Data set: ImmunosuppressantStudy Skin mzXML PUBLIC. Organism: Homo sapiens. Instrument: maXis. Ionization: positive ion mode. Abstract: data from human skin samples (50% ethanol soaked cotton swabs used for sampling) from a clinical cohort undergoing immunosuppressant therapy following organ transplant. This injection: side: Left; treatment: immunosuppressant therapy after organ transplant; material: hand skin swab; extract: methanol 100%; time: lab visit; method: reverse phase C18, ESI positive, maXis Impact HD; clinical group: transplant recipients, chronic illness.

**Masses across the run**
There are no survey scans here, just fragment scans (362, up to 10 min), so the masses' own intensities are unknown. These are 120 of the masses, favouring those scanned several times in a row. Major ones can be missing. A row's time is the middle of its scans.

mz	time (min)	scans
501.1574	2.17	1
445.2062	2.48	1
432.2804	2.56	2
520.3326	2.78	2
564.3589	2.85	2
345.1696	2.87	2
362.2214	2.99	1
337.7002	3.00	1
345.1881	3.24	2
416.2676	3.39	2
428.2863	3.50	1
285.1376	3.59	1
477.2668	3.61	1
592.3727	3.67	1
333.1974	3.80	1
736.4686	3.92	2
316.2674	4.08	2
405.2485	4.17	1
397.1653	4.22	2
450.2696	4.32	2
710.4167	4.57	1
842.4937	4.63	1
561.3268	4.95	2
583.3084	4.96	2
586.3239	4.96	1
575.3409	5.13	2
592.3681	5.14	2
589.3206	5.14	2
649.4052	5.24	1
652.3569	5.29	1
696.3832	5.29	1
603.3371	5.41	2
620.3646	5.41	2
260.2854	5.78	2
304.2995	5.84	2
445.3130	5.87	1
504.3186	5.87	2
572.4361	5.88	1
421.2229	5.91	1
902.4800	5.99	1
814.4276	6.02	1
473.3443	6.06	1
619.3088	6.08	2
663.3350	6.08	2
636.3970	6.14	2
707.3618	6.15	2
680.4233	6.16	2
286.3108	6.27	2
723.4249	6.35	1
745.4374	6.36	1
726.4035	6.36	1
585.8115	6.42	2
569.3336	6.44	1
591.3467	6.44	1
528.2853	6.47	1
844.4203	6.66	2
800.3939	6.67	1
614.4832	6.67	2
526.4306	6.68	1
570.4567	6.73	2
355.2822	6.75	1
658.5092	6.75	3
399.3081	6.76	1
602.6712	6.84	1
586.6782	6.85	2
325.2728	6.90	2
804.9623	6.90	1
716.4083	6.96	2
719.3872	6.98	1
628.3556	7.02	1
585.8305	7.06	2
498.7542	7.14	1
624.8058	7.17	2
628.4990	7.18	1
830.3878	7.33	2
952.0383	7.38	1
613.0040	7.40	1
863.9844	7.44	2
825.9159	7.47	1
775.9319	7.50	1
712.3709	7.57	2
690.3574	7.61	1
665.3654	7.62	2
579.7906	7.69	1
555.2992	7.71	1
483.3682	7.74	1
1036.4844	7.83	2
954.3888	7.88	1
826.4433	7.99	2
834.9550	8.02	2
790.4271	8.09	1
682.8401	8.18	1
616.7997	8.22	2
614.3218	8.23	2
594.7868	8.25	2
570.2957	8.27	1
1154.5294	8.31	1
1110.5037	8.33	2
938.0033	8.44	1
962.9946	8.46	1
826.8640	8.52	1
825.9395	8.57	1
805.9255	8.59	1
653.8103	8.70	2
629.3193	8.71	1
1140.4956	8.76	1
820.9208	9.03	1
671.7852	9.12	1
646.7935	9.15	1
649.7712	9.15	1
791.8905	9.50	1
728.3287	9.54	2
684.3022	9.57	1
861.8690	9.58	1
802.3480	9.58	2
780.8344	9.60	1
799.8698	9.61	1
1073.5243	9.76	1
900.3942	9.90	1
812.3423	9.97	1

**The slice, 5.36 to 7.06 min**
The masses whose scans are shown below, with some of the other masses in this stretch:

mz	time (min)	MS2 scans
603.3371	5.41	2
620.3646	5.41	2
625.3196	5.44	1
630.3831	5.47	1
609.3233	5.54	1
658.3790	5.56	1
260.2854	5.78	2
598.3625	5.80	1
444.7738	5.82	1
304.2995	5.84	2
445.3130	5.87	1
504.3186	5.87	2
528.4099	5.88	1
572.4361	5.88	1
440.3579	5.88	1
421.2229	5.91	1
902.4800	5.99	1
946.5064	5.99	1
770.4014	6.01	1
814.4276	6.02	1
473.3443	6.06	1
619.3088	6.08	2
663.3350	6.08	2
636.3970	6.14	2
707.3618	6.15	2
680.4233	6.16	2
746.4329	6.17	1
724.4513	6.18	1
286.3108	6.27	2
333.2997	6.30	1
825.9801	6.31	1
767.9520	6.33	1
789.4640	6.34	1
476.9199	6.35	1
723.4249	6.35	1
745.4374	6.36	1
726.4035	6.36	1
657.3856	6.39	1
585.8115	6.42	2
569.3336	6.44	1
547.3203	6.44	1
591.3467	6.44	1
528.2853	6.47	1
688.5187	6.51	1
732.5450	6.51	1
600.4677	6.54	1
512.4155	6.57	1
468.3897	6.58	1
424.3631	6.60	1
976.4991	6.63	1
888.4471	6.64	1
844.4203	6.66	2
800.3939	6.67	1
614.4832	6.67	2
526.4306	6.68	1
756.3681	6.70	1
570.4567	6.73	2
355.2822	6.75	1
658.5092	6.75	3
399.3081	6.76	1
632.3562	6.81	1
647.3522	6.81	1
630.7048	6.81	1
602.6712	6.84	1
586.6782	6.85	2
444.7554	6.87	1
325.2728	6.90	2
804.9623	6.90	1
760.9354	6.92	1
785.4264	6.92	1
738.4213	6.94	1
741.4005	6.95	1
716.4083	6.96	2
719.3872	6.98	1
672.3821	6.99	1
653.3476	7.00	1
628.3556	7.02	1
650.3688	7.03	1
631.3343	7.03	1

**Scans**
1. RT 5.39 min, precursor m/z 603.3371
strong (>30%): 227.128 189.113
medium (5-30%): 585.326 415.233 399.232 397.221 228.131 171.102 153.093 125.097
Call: Ion formula probably C30H51O12+. (p = 0.83).
Peak formulas, by exact mass:
  585.326 = C30H49O11+
  415.233 = C21H35O8+
  397.221 = C21H33O7+
  227.128 = C12H19O4+
  189.113 = C9H17O4+
  171.102 = C9H15O3+
  125.097 = C8H13O+

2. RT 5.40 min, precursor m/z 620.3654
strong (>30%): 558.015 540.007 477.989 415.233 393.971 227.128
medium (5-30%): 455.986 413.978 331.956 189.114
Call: Composition C30H54NO12+; not identified further. Some main peaks are unassigned, so the spectrum may be mixed.

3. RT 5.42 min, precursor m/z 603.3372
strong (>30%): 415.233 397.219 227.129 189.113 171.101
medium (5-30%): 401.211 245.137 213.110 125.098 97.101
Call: Ion formula probably C30H51O12+. A better scan would help confirm this. (p = 0.79).
Peak formulas, by exact mass:
  415.233 = C21H35O8+
  227.129 = C12H19O4+
  189.113 = C9H17O4+
  171.101 = C9H15O3+
  97.101 = C7H13+

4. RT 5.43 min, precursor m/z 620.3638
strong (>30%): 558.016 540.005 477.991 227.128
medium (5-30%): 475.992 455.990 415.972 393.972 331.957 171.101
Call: Composition C30H54NO12+; not identified further. A better scan would help confirm this. Some main peaks are unassigned, so the spectrum may be mixed.

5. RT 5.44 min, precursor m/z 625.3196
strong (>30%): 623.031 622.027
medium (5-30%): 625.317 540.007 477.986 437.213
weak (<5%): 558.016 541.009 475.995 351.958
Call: Composition C30H50NaO12+; not identified further. Another ion of the same compound would help confirm this. Some main peaks are unassigned, so the spectrum may be mixed.

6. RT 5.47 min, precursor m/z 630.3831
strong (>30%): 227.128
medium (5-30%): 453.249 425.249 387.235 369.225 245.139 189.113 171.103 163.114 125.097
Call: No annotation.

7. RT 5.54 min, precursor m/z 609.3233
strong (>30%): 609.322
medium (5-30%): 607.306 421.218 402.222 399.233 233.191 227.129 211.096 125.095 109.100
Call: Ion formula probably C30H50NaO11+.
Peak formulas, by exact mass:
  609.322 = C30H50NaO11+ (precursor)
  421.218 = C21H34NaO7+
  399.233 = C19H36NaO7+
  233.191 = C16H25O+
  227.129 = C12H19O4+
  211.096 = C11H15O4+

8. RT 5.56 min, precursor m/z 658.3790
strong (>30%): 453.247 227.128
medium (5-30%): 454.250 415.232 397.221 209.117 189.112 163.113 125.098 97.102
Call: C33H56NO12+; most likely C33H52O12 as [M+NH4]+. No structure assigned. A better scan would help confirm this. (p = 0.87).
Peak formulas, by exact mass:
  453.247 = C24H37O8+
  415.232 = C21H35O8+
  397.221 = C21H33O7+
  227.128 = C12H19O4+
  209.117 = C12H17O3+
  189.112 = C9H17O4+
  163.113 = C11H15O+
  97.102 = C7H13+

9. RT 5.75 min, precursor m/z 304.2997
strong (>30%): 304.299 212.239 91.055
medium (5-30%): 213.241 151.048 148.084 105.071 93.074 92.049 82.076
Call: Likely Benzododecinium, CCCCCCCCCCCC[N+](C)(C)Cc1ccccc1 or a close isomer (C21H38N, [M]+). A better scan would help confirm this. (p = 0.90).
Peak formulas, by exact mass:
  304.299 = C21H38N+ (precursor)
  212.239 = C14H30N+
  92.049 = C6H6N+

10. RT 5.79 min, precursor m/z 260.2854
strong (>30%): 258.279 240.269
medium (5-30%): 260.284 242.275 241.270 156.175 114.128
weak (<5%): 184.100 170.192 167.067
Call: Precursor loses H2O to 242.275.

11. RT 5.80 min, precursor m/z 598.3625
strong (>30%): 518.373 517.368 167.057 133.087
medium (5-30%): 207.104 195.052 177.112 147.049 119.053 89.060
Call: Ion formula probably C31H52NO10+. The call may need more than this one scan.

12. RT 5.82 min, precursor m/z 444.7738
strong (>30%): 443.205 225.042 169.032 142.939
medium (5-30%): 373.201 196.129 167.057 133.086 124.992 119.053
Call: Unassigned.

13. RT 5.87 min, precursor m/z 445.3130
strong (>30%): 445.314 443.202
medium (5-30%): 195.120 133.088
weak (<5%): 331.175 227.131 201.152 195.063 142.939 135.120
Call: Ion formula probably C22H46NaO7+. Another ion of the same compound would help confirm this.

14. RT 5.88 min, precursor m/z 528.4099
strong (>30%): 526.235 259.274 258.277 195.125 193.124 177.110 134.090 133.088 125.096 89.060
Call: Ion formula probably C26H58NO9+.

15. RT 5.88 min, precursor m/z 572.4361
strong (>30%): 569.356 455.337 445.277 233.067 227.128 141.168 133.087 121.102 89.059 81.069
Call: Composition C28H62NO10+; not identified further. A better scan would help confirm this.

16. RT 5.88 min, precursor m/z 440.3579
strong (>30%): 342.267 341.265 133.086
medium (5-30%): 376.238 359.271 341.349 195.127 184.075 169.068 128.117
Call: Ion formula probably C22H50NO7+. Some main peaks are unassigned, so the spectrum may be mixed.

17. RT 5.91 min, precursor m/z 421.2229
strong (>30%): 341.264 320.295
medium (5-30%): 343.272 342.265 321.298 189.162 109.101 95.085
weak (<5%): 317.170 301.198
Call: Ion formula probably C18H38NaO7S+. Some main peaks are unassigned, so the spectrum may be mixed.

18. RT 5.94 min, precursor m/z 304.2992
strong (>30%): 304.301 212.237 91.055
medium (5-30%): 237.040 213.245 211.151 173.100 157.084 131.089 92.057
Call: Likely Benzododecinium, CCCCCCCCCCCC[N+](C)(C)Cc1ccccc1 or a close isomer (C21H38N, [M]+). (p = 0.90). Likely class: Benzene and substituted derivatives. A better scan would help confirm this.
Peak formulas, by exact mass:
  304.301 = C21H38N+ (precursor)
  212.237 = C14H30N+

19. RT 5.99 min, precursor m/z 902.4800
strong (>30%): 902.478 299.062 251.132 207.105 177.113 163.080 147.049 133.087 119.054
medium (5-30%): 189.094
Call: No annotation.

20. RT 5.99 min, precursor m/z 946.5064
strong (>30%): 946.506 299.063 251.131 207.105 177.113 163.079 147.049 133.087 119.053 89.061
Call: No confident match or formula.

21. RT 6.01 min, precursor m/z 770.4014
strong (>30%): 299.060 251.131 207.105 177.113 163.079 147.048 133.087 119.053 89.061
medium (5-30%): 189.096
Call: Unknown.

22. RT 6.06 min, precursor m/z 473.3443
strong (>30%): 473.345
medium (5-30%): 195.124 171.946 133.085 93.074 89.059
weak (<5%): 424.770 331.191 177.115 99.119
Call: Small ions: 89.059 C4H9O2+. Commonly read as 89.059 (polyethylene glycol unit), though other structures fit.

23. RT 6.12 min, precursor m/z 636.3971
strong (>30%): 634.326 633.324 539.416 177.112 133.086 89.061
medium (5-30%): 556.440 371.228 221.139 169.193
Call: Precursor loses SO3 to 556.440.

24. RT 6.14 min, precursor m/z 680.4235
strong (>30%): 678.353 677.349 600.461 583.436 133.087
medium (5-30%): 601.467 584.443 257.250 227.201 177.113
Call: Precursor loses HPO3 to 600.461.

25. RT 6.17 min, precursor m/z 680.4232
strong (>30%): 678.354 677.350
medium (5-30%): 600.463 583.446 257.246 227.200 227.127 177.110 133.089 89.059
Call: Small ions: 89.059 C4H9O2+. Commonly read as 89.059 (polyethylene glycol unit), though other structures fit.

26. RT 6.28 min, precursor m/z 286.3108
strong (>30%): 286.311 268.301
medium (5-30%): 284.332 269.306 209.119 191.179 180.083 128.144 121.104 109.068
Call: Probably SPB 18:0;O, C18H39NO, as [M+H]+.

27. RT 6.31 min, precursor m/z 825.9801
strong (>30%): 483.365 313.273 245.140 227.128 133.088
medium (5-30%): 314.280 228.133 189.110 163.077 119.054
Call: Unknown.

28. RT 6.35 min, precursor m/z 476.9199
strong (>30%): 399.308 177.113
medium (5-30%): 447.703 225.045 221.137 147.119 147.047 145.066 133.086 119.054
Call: Unassigned.

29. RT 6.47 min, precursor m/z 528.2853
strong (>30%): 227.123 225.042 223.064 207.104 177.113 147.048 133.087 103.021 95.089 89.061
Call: Unassigned.

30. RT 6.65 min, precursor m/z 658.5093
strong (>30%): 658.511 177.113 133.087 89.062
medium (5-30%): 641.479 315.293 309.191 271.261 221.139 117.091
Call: Composition C33H72NO11+; not identified further. A better scan would help confirm this.

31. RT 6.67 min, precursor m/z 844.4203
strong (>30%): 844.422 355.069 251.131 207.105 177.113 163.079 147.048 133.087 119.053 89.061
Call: Small ions: 89.061 C4H9O2+. Commonly read as 89.061 (polyethylene glycol unit), though other structures fit.

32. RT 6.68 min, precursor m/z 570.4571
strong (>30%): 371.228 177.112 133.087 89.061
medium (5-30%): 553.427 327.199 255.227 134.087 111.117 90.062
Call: Composition C29H64NO9+; not identified further. A better scan would help confirm this.

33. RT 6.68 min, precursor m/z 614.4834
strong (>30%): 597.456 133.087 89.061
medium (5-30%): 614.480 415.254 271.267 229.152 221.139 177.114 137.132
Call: [M+NH4]+ of C31H64O10; a weak lead is CCCCCCCCCCCCCOCCOCCOCCOCCOCCOCCOCCOCCOCCO or something close to it. (p = 0.50). Likely class: Organooxygen compounds.
Peak formulas, by exact mass:
  614.480 = C31H68NO10+ (precursor)
  597.456 = C31H65O10+
  415.254 = C18H39O10+
  137.132 = C10H17+
  89.061 = C4H9O2+

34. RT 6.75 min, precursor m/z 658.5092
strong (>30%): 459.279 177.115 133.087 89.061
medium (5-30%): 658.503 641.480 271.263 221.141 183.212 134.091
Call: Ion formula probably C33H72NO11+. (p = 0.74). Likely class: Organooxygen compounds.
Peak formulas, by exact mass:
  658.503 = C33H72NO11+ (precursor)
  641.480 = C33H69O11+
  459.279 = C20H43O11+
  271.263 = C17H35O2+
  183.212 = C13H27+

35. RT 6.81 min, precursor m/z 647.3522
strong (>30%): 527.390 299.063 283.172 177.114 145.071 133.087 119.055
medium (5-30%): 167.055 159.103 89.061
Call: No annotation.

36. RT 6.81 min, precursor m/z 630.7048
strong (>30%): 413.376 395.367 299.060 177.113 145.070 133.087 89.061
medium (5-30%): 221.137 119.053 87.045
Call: Small ions: 87.045 C4H7O2+.

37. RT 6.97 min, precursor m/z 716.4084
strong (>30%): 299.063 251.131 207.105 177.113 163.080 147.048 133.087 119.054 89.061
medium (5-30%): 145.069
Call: Unassigned.

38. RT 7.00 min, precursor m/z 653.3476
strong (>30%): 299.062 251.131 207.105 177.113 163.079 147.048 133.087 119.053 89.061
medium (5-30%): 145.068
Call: Small ions: 89.061 C4H9O2+. Commonly read as 89.061 (polyethylene glycol unit), though other structures fit.

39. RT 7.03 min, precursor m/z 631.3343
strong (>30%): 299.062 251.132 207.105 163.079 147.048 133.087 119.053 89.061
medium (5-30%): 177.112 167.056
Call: Small ions: 89.061 C4H9O2+. Commonly read as 89.061 (polyethylene glycol unit), though other structures fit.

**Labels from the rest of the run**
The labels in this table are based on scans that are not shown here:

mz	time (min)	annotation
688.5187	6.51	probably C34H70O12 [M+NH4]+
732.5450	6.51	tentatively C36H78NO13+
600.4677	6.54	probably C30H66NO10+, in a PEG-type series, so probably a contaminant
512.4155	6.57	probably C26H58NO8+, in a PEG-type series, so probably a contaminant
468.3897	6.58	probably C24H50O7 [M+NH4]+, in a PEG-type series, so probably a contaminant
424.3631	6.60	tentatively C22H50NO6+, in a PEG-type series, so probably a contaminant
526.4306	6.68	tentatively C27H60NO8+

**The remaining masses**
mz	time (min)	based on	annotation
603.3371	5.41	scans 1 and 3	tentatively C30H51O12+
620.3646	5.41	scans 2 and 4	probably C30H54NO12+ (the spectrum may be mixed)
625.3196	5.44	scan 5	probably C30H50NaO12+ (the spectrum may be mixed)
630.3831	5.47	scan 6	unlabelled
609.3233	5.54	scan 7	tentatively C30H50NaO11+
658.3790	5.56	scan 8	probably C33H52O12 [M+NH4]+
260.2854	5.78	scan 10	unlabelled
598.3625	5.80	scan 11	tentatively C31H52NO10+
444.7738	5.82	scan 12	unlabelled
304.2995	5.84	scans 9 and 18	likely Benzododecinium or an isomer, C21H38N [M]+, usually a lab contaminant
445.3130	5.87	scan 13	tentatively C22H46NaO7+
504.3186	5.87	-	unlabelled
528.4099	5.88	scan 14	tentatively C26H58NO9+
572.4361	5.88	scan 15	probably C28H62NO10+
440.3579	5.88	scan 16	tentatively C22H50NO7+ (the spectrum may be mixed)
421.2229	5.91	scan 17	tentatively C18H38NaO7S+ (the spectrum may be mixed)
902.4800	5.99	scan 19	unlabelled
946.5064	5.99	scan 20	unlabelled
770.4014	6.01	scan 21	unlabelled
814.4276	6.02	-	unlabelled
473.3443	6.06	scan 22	unlabelled
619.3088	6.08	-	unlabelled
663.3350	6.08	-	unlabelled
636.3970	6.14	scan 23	unlabelled
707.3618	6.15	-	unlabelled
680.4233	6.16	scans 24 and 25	unlabelled
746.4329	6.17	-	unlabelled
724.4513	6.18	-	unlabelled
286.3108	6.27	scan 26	likely SPB 18:0;O, C18H39NO [M+H]+
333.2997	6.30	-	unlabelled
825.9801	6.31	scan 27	unlabelled
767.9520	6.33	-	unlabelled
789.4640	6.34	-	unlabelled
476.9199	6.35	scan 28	unlabelled
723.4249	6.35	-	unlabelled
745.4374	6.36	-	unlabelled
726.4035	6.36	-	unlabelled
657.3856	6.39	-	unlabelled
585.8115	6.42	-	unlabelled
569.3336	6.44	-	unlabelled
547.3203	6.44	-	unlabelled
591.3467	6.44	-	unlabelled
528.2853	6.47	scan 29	unlabelled
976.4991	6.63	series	likely an ethoxylated polymer, in a series with steps of C2H4O
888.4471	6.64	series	likely an ethoxylated polymer, in a series with steps of C2H4O
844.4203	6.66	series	likely an ethoxylated polymer, in a series with steps of C2H4O
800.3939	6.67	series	likely an ethoxylated polymer, in a series with steps of C2H4O
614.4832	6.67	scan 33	tentatively CCCCCCCCCCCCCOCCOCCOCCOCCOCCOCCOCCOCCOCCO or an isomer, C31H64O10 [M+NH4]+, usually a lab contaminant
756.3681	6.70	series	likely an ethoxylated polymer, in a series with steps of C2H4O
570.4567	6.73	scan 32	probably C29H64NO9+
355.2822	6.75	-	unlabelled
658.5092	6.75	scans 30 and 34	probably C33H72NO11+
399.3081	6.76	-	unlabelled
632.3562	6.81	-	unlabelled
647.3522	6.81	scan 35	unlabelled
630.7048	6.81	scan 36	unlabelled
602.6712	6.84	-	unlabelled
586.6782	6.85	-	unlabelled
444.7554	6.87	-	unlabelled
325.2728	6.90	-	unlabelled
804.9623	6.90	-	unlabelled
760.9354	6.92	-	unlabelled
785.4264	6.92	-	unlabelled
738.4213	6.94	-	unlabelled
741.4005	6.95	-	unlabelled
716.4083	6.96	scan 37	unlabelled
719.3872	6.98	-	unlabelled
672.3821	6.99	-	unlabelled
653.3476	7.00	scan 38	unlabelled
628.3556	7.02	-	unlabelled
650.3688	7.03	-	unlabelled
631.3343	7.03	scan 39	unlabelled